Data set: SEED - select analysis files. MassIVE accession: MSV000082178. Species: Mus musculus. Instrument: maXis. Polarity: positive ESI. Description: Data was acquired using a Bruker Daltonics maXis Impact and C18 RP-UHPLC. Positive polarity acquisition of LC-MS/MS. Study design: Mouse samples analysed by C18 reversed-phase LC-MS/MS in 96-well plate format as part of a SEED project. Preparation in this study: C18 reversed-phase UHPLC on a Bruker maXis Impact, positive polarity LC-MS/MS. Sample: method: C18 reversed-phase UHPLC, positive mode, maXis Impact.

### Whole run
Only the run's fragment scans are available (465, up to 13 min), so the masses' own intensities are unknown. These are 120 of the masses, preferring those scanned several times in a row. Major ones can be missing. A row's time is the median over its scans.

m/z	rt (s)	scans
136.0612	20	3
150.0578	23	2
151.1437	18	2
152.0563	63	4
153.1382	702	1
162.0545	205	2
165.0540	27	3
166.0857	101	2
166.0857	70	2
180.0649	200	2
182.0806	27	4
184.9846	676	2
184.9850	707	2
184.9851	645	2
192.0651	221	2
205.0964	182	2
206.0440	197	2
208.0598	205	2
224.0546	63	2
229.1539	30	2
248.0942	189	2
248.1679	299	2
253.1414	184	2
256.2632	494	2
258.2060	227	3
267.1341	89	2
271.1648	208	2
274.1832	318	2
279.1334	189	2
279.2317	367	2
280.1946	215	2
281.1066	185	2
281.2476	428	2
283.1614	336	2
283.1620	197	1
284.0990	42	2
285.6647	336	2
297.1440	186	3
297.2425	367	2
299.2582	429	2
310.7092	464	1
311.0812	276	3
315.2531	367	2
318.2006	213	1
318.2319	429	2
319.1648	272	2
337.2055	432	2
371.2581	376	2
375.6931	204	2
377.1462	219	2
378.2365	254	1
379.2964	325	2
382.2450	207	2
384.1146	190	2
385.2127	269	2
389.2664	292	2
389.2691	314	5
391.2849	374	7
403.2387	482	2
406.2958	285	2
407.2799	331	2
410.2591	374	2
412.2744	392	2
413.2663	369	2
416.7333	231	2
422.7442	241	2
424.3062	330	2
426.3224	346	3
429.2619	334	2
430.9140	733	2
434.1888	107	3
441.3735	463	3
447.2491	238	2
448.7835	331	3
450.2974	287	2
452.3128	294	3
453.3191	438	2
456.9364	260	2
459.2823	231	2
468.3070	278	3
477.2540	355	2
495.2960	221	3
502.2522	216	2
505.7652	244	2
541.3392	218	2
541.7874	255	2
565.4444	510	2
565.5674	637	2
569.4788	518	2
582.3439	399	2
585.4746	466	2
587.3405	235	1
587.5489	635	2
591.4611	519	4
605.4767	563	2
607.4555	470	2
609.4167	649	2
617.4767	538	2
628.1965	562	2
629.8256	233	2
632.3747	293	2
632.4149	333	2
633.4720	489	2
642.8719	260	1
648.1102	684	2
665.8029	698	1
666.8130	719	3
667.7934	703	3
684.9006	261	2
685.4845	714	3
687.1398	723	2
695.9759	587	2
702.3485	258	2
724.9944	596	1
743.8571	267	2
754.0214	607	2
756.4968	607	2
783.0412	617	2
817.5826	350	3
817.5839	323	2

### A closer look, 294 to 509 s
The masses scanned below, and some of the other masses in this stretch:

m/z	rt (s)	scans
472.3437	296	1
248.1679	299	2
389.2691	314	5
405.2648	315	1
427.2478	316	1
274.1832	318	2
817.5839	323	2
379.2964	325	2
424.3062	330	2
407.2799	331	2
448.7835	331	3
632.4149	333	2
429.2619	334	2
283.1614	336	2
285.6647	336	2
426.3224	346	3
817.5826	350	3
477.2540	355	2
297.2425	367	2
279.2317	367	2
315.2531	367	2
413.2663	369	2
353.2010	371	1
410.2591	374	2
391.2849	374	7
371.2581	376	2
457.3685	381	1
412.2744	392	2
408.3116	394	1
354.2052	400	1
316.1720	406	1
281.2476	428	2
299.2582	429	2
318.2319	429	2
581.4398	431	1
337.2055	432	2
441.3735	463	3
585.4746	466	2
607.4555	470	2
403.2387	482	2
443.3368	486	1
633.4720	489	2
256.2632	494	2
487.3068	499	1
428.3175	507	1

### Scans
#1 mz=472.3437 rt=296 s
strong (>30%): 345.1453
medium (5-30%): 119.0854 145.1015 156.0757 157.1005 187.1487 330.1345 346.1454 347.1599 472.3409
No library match. No confident formula. By mass alone: 157.1005 C12H13+, 156.0757 C6H10N3O2+, 145.1015 C11H13+, 119.0854 C9H11+.

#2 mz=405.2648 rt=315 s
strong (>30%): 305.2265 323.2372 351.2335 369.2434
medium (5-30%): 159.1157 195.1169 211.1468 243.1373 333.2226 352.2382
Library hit: 3a-7,12-diketo-cholanic-acid; C24H36O5; [M+H]+; CC(CCC(=O)O)C1CCC2C3C(=O)CC4CC(O)CCC4(C)C3CC(=O)C12C.
Annotated peaks:
- 159.1157 C12H15+
- 195.1169 C15H15+
- 211.1468 C16H19+
- 243.1373 C16H19O2+
- 305.2265 C23H29+
- 323.2372 C23H31O+
- 333.2226 C24H29O+
- 369.2434 C24H33O3+ (2 H2O lost)

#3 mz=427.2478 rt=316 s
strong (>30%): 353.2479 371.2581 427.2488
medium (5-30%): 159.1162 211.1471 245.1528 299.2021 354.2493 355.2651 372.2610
Comes out with scan 2, and the two masses fit one molecule, C24H36O5, as [M+H]+ there and [M+Na]+ here. [M+Na]+ of C24H36O5; probably 3a-7,12-diketo-cholanic-acid, CC(CCC(=O)O)C1CCC2C3C(=O)CC4CC(O)CCC4(C)C3CC(=O)C12C or a near isomer. (p = 0.74). Likely class: Steroids and steroid derivatives. This ion alone may not settle the call.
Annotated peaks:
- 159.1162 C12H15+
- 211.1471 C16H19+
- 245.1528 C16H21O2+
- 353.2479 C24H33O2+
- 427.2488 C24H36NaO5+ precursor

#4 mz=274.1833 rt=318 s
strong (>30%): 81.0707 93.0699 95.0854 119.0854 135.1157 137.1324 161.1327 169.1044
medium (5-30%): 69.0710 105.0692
Best ion formula, uncertain: C14H28NO2S+. (p = 0.76).
Annotated peaks:
- 81.0707 C6H9+
- 93.0699 C7H9+
- 95.0854 C7H11+
- 105.0692 C8H9+
- 119.0854 C9H11+
- 135.1157 C10H15+
- 137.1324 C10H17+
- 161.1327 C12H17+
- 169.1044 C10H17S+

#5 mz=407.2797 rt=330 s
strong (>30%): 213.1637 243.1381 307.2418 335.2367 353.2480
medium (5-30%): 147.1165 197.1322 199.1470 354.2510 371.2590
[M+H]+ of 3-alpha-7-beta-12-keto (C24H38O5); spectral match. C1(=O)CC2C(C(O)CC3CC(O)CCC32C)C2CCC(C(C)CCC(=O)O)C12C Regioisomers cannot be ruled out by MS2. Class: Steroids and steroid derivatives.
Annotated peaks:
- 147.1165 C11H15+
- 197.1322 C15H17+
- 199.1470 C15H19+
- 213.1637 C16H21+
- 307.2418 C23H31+
- 335.2367 C24H31O+
- 353.2480 C24H33O2+ (3 H2O lost)
- 371.2590 C24H35O3+ (2 H2O lost)

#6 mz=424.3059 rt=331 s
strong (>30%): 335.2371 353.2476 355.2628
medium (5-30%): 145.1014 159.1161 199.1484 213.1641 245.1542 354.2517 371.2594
Elutes with scan 5, and the two masses fit one molecule, C24H38O5, as [M+H]+ there and [M+NH4]+ here. [M+NH4]+ of C24H38O5; a weak lead is 3-alpha-7-beta-12-keto, CC(CCC(=O)O)C1CCC2C3C(O)CC4CC(O)CCC4(C)C3CC(=O)C12C or something close to it. (p = 0.57).
Ranked candidates for C24H38O5 [M+NH4]+:
- 3-alpha-7-beta-12-keto, CC(CCC(=O)O)C1CCC2C3C(O)CC4CC(O)CCC4(C)C3CC(=O)C12C: 0.32
- other: 0.68
Annotated peaks:
- 145.1014 C11H13+
- 159.1161 C12H15+
- 199.1484 C15H19+
- 213.1641 C16H21+
- 335.2371 C24H31O+
- 353.2476 C24H33O2+
- 371.2594 C24H35O3+ (2 H2O + NH3 lost)

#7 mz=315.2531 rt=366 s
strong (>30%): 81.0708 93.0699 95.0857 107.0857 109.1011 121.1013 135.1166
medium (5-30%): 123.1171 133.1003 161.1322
Likely formula C18H34O4 ([M+H]+, ion C18H35O4+). (p = 0.90).
Ranked candidates for C18H34O4 [M+H]+:
- 18-hydroxy-(9,10)-epoxy-octadecanoate, O=C(O)CCCCCCCC1OC1CCCCCCCCO: 0.11
- other: 0.89
Annotated peaks:
- 93.0699 C7H9+
- 95.0857 C7H11+
- 107.0857 C8H11+
- 109.1011 C8H13+
- 121.1013 C9H13+
- 123.1171 C9H15+
- 133.1003 C10H13+
- 135.1166 C10H15+
- 161.1322 C12H17+

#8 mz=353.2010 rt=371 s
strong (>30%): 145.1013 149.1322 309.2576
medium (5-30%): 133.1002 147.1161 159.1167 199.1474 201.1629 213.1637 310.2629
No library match. No confident formula. By mass alone: 159.1167 C12H15+, 149.1322 C11H17+, 147.1161 C11H15+, 145.1013 C11H13+, 133.1002 C10H13+.

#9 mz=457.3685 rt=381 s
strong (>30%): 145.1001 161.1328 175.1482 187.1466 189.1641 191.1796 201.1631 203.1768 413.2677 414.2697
Likely formula C30H48O3 ([M+H]+, ion C30H49O3+). (p = 0.74).
Annotated peaks:
- 145.1001 C11H13+
- 161.1328 C12H17+
- 175.1482 C13H19+
- 189.1641 C14H21+
- 191.1796 C14H23+
- 201.1631 C15H21+

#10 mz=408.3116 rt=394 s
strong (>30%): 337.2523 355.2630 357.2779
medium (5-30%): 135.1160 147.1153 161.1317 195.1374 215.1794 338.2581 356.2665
Ion formula C24H42NO4+; adduct and structure open. (p = 1.00). Likely class: Steroids and steroid derivatives.
Annotated peaks:
- 135.1160 C10H15+
- 161.1317 C12H17+
- 195.1374 C12H19O2+
- 215.1794 C16H23+
- 337.2523 C24H33O+
- 355.2630 C24H35O2+ (2 H2O + NH3 lost)

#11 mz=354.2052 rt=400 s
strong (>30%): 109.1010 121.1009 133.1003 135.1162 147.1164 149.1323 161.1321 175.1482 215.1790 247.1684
Best ion formula, uncertain: C20H29NNaO3+. This ion alone may not settle the call. (p = 0.63).
Annotated peaks:
- 109.1010 C8H13+
- 121.1009 C9H13+
- 133.1003 C10H13+
- 135.1162 C10H15+
- 147.1164 C11H15+
- 149.1323 C11H17+
- 161.1321 C12H17+
- 175.1482 C13H19+
- 215.1790 C16H23+
- 247.1684 C16H23O2+

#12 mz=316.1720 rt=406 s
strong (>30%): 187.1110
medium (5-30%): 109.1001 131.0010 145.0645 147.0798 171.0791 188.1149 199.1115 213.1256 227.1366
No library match. No confident formula. By mass alone: 109.1001 C8H13+.

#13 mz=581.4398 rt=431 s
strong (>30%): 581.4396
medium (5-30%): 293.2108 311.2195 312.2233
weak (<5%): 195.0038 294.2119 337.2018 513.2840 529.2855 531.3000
Likely formula C32H62O7 ([M+Na]+, ion C32H62NaO7+). This ion alone may not settle the call. (p = 0.88).
Annotated peaks:
- 293.2108 C18H29O3+
- 581.4396 C32H62NaO7+ precursor

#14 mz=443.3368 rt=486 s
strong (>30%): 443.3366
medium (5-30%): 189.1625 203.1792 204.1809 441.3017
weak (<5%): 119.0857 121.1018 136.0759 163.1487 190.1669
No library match. No confident formula. By mass alone: 163.1487 C12H19+, 136.0759 C8H10NO+, 121.1018 C9H13+, 119.0857 C9H11+. Possible markers: 136.0759 (tyrosine immonium).

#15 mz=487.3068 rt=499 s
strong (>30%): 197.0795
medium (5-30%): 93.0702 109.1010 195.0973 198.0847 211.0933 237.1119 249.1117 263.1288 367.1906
Best ion formula, uncertain: C29H43O6+. (p = 0.81).
Annotated peaks:
- 93.0702 C7H9+
- 109.1010 C8H13+
- 197.0795 C10H13O4+
- 237.1119 C13H17O4+
- 249.1117 C14H17O4+
- 263.1288 C15H19O4+

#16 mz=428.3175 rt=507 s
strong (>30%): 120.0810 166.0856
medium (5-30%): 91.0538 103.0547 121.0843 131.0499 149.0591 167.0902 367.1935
A weak lead: FA 18:2 amide of phenylalanine, C27H41NO3, [M+H]+. (p = 0.67).
Annotated peaks:
- 91.0538 C7H7+
- 103.0547 C8H7+
- 120.0810 C8H10N+
- 131.0499 C9H7O+
- 149.0591 C9H9O2+
- 166.0856 C9H12NO2+

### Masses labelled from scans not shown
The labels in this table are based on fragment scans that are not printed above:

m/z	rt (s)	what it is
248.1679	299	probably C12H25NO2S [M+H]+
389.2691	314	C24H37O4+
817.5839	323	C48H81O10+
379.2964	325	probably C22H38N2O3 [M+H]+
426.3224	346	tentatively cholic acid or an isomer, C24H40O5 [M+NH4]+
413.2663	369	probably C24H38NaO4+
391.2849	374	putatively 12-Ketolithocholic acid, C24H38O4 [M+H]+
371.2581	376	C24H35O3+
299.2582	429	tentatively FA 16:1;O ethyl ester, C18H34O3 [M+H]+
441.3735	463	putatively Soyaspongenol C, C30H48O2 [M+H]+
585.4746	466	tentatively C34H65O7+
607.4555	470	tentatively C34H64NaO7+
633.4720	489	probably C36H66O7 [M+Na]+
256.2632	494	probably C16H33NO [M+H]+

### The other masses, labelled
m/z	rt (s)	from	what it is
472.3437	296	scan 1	not assigned
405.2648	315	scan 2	putatively 3a-7,12-diketo-cholanic-acid, C24H36O5 [M+H]+
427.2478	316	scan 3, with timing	probably [M+Na]+ of the molecule that gives 405.2648 (putatively 3a-7,12-diketo-cholanic-acid)
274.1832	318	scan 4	tentatively C14H28NO2S+
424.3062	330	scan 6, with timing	probably [M+NH4]+ of the molecule that gives 407.2799 (putatively 3-alpha-7-beta-12-keto)
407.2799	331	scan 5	putatively 3-alpha-7-beta-12-keto, C24H38O5 [M+H]+
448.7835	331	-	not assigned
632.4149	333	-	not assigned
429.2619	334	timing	probably [M+Na]+ of the molecule that gives 407.2799 (putatively 3-alpha-7-beta-12-keto)
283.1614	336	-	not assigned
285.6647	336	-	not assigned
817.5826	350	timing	probably [2M+H]+ of the molecule that gives 426.3224 (tentatively cholic acid or an isomer)
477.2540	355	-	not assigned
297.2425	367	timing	probably [M+H-H2O]+ of the molecule that gives 315.2531 (C18H34O4)
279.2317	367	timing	probably [M+H-2H2O]+ of the molecule that gives 315.2531 (C18H34O4)
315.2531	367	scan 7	probably C18H34O4 [M+H]+
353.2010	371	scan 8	not assigned
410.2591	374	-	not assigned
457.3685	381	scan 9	probably C30H48O3 [M+H]+
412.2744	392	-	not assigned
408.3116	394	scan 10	C24H42NO4+
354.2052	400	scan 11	tentatively C20H29NNaO3+
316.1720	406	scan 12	not assigned
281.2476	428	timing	probably [M+H-H2O]+ of the molecule that gives 299.2582 (tentatively FA 16:1;O ethyl ester)
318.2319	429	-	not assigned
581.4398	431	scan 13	probably C32H62O7 [M+Na]+
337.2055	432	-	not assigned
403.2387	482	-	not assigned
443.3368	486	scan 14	not assigned
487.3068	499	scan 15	tentatively C29H43O6+
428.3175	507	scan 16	tentatively FA 18:2 amide of phenylalanine, C27H41NO3 [M+H]+

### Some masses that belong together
- At 315 s, 2 masses probably come from one molecule, putatively 3a-7,12-diketo-cholanic-acid (C24H36O5): 405.2648 [M+H]+ and 427.2478 [M+Na]+.
- At 331 s, 3 masses probably come from one molecule, putatively 3-alpha-7-beta-12-keto (C24H38O5): 407.2799 [M+H]+, 429.2619 [M+Na]+ and 424.3062 [M+NH4]+.
- At 346 s, 2 masses probably come from one molecule, tentatively cholic acid or an isomer (C24H40O5): 426.3224 [M+NH4]+ and 817.5826 [2M+H]+.
- At 367 s, 3 masses probably come from one molecule, C18H34O4: 315.2531 [M+H]+, 297.2425 [M+H-H2O]+ and 279.2317 [M+H-2H2O]+.
- At 429 s, 2 masses probably come from one molecule, tentatively FA 16:1;O ethyl ester (C18H34O3): 299.2582 [M+H]+ and 281.2476 [M+H-H2O]+.